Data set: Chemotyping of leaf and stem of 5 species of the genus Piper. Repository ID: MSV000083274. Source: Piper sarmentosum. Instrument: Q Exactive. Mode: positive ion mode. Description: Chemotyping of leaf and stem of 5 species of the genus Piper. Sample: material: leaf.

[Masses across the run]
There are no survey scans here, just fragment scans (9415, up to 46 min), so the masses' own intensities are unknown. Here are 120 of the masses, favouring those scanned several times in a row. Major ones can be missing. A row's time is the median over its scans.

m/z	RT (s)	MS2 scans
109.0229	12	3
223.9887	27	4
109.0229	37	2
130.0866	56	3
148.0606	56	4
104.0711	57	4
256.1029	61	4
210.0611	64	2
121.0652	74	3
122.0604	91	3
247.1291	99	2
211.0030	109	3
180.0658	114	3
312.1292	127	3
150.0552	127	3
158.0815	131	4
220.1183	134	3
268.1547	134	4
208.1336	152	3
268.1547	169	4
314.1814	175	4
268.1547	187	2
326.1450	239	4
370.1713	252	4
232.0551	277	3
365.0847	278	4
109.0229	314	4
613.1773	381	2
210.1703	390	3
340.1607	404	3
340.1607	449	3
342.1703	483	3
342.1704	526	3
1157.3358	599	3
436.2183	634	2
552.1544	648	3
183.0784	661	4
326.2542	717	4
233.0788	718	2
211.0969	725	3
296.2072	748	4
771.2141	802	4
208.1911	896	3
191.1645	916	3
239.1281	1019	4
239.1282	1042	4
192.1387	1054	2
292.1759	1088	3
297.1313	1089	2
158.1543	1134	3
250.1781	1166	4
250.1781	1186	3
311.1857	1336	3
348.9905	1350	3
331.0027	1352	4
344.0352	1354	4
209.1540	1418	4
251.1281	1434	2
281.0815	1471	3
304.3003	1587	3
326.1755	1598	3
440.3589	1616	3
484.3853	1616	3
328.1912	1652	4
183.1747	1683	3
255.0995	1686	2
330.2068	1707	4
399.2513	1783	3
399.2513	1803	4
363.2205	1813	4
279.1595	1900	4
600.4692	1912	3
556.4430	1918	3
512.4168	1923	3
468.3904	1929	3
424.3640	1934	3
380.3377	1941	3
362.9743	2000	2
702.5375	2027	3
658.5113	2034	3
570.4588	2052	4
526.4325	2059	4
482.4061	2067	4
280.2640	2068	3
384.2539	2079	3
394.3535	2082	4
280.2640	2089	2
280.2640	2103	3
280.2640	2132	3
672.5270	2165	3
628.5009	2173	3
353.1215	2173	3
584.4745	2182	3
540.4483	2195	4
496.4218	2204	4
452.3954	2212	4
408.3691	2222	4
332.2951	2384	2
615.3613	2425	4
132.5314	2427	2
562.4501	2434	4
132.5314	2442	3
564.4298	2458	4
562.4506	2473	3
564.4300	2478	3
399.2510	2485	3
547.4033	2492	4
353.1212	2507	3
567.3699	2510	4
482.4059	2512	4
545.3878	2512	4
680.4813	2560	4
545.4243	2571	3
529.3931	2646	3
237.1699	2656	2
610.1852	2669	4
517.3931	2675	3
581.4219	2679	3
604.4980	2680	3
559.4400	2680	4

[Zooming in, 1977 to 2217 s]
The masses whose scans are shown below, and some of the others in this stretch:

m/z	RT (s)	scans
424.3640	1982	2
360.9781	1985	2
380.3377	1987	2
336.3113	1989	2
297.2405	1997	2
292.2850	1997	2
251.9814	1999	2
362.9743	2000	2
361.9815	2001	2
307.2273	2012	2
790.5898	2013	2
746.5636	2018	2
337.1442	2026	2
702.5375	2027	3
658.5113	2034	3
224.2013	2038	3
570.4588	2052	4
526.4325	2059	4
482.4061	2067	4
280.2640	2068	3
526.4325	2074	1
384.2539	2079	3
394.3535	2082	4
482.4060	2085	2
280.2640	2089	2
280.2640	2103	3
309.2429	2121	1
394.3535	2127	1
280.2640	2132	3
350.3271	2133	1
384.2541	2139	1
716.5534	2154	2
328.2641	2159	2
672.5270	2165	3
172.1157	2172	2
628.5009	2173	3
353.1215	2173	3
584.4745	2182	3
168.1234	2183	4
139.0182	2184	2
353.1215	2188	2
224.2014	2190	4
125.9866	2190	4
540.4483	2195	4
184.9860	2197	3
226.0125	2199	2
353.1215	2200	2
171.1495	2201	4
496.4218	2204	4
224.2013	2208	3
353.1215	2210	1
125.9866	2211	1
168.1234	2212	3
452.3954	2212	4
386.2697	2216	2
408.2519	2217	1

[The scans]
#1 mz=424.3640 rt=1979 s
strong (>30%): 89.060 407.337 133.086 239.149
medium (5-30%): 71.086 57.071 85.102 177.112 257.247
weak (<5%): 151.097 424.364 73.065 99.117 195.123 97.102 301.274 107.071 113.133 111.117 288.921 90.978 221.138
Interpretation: Likely Laureth-5, CCCCCCCCCCCCOCCOCCOCCOCCOCCO or a close isomer (C22H46O6, [M+NH4]+). Estimated probability 0.75.
Annotated peaks:
  424.364 precursor
  407.337 C22H47O6+
  239.149 C10H23O6+
  151.097 C6H15O4+
  85.102 C6H13+
  71.086 C5H11+
  57.071 C4H9+

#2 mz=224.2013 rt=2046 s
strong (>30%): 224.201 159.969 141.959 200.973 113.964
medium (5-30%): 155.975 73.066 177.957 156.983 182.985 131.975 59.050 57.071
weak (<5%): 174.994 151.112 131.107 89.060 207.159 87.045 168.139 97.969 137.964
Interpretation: The ion is C14H26NO+. Much of the strong signal is not assigned to this ion.

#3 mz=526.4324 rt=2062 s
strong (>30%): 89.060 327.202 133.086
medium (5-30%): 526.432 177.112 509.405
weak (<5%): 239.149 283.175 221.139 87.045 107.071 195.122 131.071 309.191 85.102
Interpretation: C27H60NO8+; most likely C27H56O8 as [M+NH4]+. No structure assigned. Estimated probability 0.90.
Annotated peaks:
  526.432 precursor
  509.405 C27H57O8+
  327.202 C14H31O8+

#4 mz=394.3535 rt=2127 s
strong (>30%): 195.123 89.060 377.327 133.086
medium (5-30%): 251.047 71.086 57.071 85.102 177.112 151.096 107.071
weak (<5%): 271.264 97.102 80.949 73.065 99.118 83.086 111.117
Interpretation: C21H48NO5+; most likely C21H44O5 as [M+NH4]+. No structure assigned. Estimated probability 0.97. Class: Organooxygen compounds.
Annotated peaks:
  377.327 C21H45O5+
  195.123 C8H19O5+
  151.096 C6H15O4+
  107.071 C4H11O3+
  85.102 C6H13+
  71.086 C5H11+
  57.071 C4H9+

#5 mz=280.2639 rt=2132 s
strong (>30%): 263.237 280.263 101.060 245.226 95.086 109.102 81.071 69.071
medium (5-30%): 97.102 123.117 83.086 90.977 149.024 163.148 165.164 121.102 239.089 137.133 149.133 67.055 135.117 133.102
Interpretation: The ion is C18H34NO+. Estimated probability 1.00.
Annotated peaks:
  280.263 precursor
  263.237 C18H31O+
  245.226 C18H29+
  165.164 C12H21+
  163.148 C12H19+
  149.133 C11H17+
  137.133 C10H17+
  135.117 C10H15+
  133.102 C10H13+
  123.117 C9H15+
  121.102 C9H13+
  109.102 C8H13+
  97.102 C7H13+
  95.086 C7H11+
  83.086 C6H11+
  81.071 C6H9+
  69.071 C5H9+
  67.055 C5H7+

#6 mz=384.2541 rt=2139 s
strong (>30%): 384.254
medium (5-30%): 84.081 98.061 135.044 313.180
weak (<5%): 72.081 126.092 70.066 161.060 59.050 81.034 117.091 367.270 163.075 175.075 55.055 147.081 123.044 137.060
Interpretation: C24H34NO3+; most likely C24H33NO3 as [M+H]+. No structure assigned. Estimated probability 0.95.
Annotated peaks:
  384.254 precursor
  313.180 C20H25O3+
  175.075 C11H11O2+
  163.075 C10H11O2+
  161.060 C10H9O2+
  147.081 C10H11O+
  137.060 C8H9O2+
  135.044 C8H7O2+
  126.092 C7H12NO+
  123.044 C7H7O2+
  117.091 C6H13O2+
  98.061 C5H8NO+
  84.081 C5H10N+
  81.034 C5H5O+
  72.081 C4H10N+
  70.066 C4H8N+
  59.050 C3H7O+
  55.055 C4H7+
Candidates for C24H33NO3 [M+H]+, with the chance of each:
  O=C(C=CCCCCCCCCC=Cc1ccc2c(c1)OCO2)N1CCCC1 (in silico), p=16%
  other, p=84%

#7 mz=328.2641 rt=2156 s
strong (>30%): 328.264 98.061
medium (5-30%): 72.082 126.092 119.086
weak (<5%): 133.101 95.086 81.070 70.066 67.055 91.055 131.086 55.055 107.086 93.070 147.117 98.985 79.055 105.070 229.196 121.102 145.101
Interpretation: Tentatively the lipid FA 18:5 amide of pyrrolidine (C22H33NO, [M+H]+). Estimated probability 0.70.
Annotated peaks:
  328.264 precursor
  147.117 C11H15+
  145.101 C11H13+
  133.101 C10H13+
  131.086 C10H11+
  126.092 C7H12NO+
  121.102 C9H13+
  119.086 C9H11+
  107.086 C8H11+
  105.070 C8H9+
  98.061 C5H8NO+
  95.086 C7H11+
  93.070 C7H9+
  91.055 C7H7+
  81.070 C6H9+
  79.055 C6H7+
  72.082 C4H10N+
  70.066 C4H8N+
  67.055 C5H7+
  55.055 C4H7+

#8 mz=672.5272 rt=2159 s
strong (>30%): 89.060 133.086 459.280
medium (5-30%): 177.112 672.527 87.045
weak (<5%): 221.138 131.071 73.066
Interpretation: C34H74NO11+; most likely C34H70O11 as [M+NH4]+. No structure assigned. Estimated probability 0.93.
Annotated peaks:
  672.527 precursor
  459.280 C20H43O11+
  177.112 C8H17O4+
  133.086 C6H13O3+
  89.060 C4H9O2+
  87.045 C4H7O2+
Candidates for C34H70O11 [M+NH4]+, with the chance of each:
  CCCCCCCCCCCCCCOCCOCCOCCOCCOCCOCCOCCOCCOCCOCCO, p=28%
  CCCCCCCCCCCCC(C)OCCOCCOCCOCCOCCOCCOCCOCCOCCOCCO (in silico), p=5%
  other, p=67%

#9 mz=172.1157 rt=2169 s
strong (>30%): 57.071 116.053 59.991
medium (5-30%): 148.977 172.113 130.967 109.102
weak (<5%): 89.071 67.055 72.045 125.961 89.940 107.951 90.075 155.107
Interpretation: C9H18NS+; most likely C9H17NS as [M+H]+. No structure assigned. Estimated probability 0.99.
Annotated peaks:
  116.053 C5H10NS+
  109.102 C8H13+
  59.991 CH2NS+
  57.071 C4H9+
Candidates for C9H17NS [M+H]+, with the chance of each:
  1-isothiocyanato-2,4,4-trimethylpentane, CC(CN=C=S)CC(C)(C)C, p=12%
  1-isothiocyanatooctane, CCCCCCCCN=C=S, p=11%
  CC(C)CCCCCN=C=S (in silico), p=9%
  1-isothiocyanato-2-methylheptane, CCCCCC(C)CN=C=S, p=3%
  other, p=65%

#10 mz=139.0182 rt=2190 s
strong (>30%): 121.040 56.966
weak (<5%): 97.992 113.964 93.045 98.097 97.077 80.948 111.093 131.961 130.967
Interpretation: Reads as calcium adduct ion (CaC4H7N2O+). Estimated probability 0.92.

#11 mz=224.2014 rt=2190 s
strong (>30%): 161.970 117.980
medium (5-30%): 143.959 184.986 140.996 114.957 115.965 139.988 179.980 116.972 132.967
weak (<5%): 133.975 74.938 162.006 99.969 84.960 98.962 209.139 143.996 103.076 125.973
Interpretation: Reads as inorganic or metal-containing ion. Estimated probability 0.80.

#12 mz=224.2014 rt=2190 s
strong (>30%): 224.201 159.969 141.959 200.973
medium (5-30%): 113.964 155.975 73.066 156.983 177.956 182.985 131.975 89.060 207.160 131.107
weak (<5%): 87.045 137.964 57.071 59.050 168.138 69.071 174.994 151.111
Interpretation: The ion is C14H26NO+. Much of the strong signal is not assigned to this ion.

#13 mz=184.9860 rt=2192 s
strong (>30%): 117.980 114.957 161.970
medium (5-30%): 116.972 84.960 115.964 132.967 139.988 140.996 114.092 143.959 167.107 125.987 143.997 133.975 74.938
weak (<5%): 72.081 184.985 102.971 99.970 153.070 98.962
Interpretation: Reads as inorganic or metal-containing ion. Estimated probability 0.80.

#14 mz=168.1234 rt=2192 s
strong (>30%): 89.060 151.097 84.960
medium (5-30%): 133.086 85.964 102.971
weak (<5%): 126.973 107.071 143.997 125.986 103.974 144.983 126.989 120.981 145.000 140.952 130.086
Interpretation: [M+NH4]+ of C6H14O4; a weak lead is Triethylene glycol, OCCOCCOCCO or something close to it. Estimated probability 0.53. Class: Organooxygen compounds.
Annotated peaks:
  151.097 C6H15O4+
  133.086 C6H13O3+
  107.071 C4H11O3+
  89.060 C4H9O2+
Candidates for C6H14O4 [M+NH4]+, with the chance of each:
  Triethylene glycol, OCCOCCOCCO, p=49%
  other, p=51%

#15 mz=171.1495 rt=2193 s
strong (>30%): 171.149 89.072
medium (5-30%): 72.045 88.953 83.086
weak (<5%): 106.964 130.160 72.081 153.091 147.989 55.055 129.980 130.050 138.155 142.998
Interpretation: [M+H]+ of C9H18N2O; best candidate, uncertain: 3-Cyclohexyl-1,1-dimethylurea, CN(C)C(=O)NC1CCCCC1. Estimated probability 0.55.
Annotated peaks:
  171.149 precursor
  89.072 C3H9N2O+
  83.086 C6H11+
  72.081 C4H10N+
  72.045 C3H6NO+
Candidates for C9H18N2O [M+H]+, with the chance of each:
  3-Cyclohexyl-1,1-dimethylurea, CN(C)C(=O)NC1CCCCC1, p=55%
  other, p=45%

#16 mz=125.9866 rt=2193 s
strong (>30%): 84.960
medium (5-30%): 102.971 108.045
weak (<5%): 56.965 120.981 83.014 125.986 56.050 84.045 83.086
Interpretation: Reads as calcium adduct ion (CaC3H4NO2+). Estimated probability 0.65.

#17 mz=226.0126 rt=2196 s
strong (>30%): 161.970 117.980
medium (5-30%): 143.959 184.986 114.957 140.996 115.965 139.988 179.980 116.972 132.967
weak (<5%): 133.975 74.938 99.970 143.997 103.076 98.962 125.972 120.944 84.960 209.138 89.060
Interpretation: Reads as inorganic or metal-containing ion. Estimated probability 0.80.

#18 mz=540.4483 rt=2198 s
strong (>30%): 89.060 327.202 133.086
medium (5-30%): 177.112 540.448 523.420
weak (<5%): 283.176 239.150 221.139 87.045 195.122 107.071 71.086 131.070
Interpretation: C28H62NO8+; most likely C28H58O8 as [M+NH4]+. No structure assigned. Estimated probability 0.97.
Annotated peaks:
  540.448 precursor
  523.420 C28H59O8+
  327.202 C14H31O8+
  283.176 C12H27O7+
  239.150 C10H23O6+
Candidates for C28H58O8 [M+NH4]+, with the chance of each:
  CCCCCCCCCCCCCCOCCOCCOCCOCCOCCOCCOCCO, p=59%
  other, p=41%

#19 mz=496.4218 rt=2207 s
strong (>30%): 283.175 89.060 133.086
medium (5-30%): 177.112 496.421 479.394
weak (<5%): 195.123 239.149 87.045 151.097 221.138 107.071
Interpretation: C26H58NO7+; most likely C26H54O7 as [M+NH4]+. No structure assigned. Estimated probability 0.92.
Annotated peaks:
  496.421 precursor
  479.394 C26H55O7+
  283.175 C12H27O7+
  195.123 C8H19O5+

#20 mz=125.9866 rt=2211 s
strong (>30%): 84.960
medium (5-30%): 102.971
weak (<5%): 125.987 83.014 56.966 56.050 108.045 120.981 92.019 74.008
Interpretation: Reads as calcium adduct ion (CaC3H4NO2+). Estimated probability 0.65.

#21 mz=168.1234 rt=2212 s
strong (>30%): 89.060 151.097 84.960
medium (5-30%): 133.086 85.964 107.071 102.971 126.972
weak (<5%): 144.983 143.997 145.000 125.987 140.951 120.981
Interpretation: [M+NH4]+ of C6H14O4; a weak lead is Triethylene glycol, OCCOCCOCCO or something close to it. Estimated probability 0.53.
Annotated peaks:
  151.097 C6H15O4+
  133.086 C6H13O3+
  107.071 C4H11O3+
  89.060 C4H9O2+
Candidates for C6H14O4 [M+NH4]+, with the chance of each:
  Triethylene glycol, OCCOCCOCCO, p=49%
  other, p=51%

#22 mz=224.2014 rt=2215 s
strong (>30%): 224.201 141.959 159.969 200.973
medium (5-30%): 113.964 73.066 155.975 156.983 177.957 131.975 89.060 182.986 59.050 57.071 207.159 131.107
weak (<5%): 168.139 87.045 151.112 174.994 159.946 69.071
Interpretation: The ion is C14H26NO+. Much of the strong signal is not assigned to this ion.

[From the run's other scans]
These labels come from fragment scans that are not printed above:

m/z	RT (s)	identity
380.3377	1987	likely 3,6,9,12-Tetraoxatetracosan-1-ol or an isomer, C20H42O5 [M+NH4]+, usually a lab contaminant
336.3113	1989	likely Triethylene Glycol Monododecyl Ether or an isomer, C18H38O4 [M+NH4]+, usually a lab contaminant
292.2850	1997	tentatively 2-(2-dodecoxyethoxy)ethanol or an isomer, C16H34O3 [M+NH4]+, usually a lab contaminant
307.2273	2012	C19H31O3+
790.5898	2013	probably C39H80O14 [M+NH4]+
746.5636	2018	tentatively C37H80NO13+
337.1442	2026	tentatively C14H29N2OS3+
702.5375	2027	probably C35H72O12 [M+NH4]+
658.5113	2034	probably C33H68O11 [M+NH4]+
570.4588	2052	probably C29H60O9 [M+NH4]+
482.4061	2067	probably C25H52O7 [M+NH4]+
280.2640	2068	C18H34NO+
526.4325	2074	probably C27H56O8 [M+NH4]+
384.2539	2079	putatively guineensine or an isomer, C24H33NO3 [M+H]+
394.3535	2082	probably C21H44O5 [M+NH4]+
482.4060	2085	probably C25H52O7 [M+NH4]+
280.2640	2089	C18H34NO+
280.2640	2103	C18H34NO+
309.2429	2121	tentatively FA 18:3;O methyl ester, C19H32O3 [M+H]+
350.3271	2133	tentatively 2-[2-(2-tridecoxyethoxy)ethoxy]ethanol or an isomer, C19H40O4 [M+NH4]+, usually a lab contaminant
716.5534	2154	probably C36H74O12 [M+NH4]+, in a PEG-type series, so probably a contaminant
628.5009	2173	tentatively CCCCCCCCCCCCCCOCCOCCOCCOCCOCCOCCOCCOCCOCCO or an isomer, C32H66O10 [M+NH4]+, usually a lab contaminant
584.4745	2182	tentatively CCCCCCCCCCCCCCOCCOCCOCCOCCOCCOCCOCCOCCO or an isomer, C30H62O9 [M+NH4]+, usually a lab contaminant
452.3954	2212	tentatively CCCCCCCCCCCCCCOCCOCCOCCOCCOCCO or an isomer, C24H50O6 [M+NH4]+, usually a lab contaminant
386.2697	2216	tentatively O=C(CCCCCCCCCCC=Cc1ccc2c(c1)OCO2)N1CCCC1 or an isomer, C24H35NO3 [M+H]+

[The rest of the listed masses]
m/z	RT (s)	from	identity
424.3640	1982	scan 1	likely Laureth-5 or an isomer, C22H46O6 [M+NH4]+, usually a lab contaminant
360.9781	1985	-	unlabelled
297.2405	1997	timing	probably [M+Na]+ of the molecule that gives 292.2850 (tentatively 2-(2-dodecoxyethoxy)ethanol or an isomer), usually a lab contaminant
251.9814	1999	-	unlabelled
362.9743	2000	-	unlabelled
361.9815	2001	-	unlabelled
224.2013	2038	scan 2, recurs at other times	probably C14H26NO+ (the spectrum may be mixed) (perhaps background, or a peak's tail)
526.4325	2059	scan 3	probably C27H56O8 [M+NH4]+
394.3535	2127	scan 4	probably C21H44O5 [M+NH4]+
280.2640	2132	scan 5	C18H34NO+
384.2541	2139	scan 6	probably C24H33NO3 [M+H]+
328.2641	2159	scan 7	tentatively FA 18:5 amide of pyrrolidine, C22H33NO [M+H]+
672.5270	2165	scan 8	probably C34H70O11 [M+NH4]+, in a PEG-type series, so probably a contaminant
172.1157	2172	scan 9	probably C9H17NS [M+H]+
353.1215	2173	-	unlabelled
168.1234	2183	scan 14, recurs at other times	tentatively Triethylene glycol or an isomer, C6H14O4 [M+NH4]+, usually a lab contaminant (perhaps background, or a peak's tail)
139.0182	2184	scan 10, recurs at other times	probably a calcium adduct ion (perhaps background, or a peak's tail)
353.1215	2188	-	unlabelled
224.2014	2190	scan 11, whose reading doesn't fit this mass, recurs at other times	unlabelled (perhaps background, or a peak's tail)
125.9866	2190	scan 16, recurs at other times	probably a calcium adduct ion (perhaps background, or a peak's tail)
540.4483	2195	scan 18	probably C28H58O8 [M+NH4]+, in a PEG-type series, so probably a contaminant
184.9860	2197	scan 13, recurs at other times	probably an inorganic or metal-containing ion (perhaps background, or a peak's tail)
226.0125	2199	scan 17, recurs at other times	probably an inorganic or metal-containing ion (perhaps background, or a peak's tail)
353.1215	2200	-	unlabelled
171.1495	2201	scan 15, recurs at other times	tentatively 3-Cyclohexyl-1,1-dimethylurea, C9H18N2O [M+H]+ (perhaps background, or a peak's tail)
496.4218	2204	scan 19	probably C26H54O7 [M+NH4]+, in a PEG-type series, so probably a contaminant
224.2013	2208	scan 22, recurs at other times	probably C14H26NO+ (the spectrum may be mixed) (perhaps background, or a peak's tail)
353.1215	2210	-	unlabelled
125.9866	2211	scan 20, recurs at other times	probably a calcium adduct ion (perhaps background, or a peak's tail)
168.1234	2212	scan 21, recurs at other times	tentatively Triethylene glycol or an isomer, C6H14O4 [M+NH4]+, usually a lab contaminant (perhaps background, or a peak's tail)
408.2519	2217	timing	probably [M+Na]+ of the molecule that gives 386.2697 (tentatively O=C(CCCCCCCCCCC=Cc1ccc2c(c1)OCO2)N1CCCC1 or an isomer)

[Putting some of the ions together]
- At 1997 s, 2 masses probably come from one molecule, tentatively 2-(2-dodecoxyethoxy)ethanol or an isomer (C16H34O3), usually a lab contaminant: 292.2850 [M+NH4]+ and 297.2405 [M+Na]+.
- At 2216 s, 2 masses probably come from one molecule, tentatively O=C(CCCCCCCCCCC=Cc1ccc2c(c1)OCO2)N1CCCC1 or an isomer (C24H35NO3): 386.2697 [M+H]+ and 408.2519 [M+Na]+.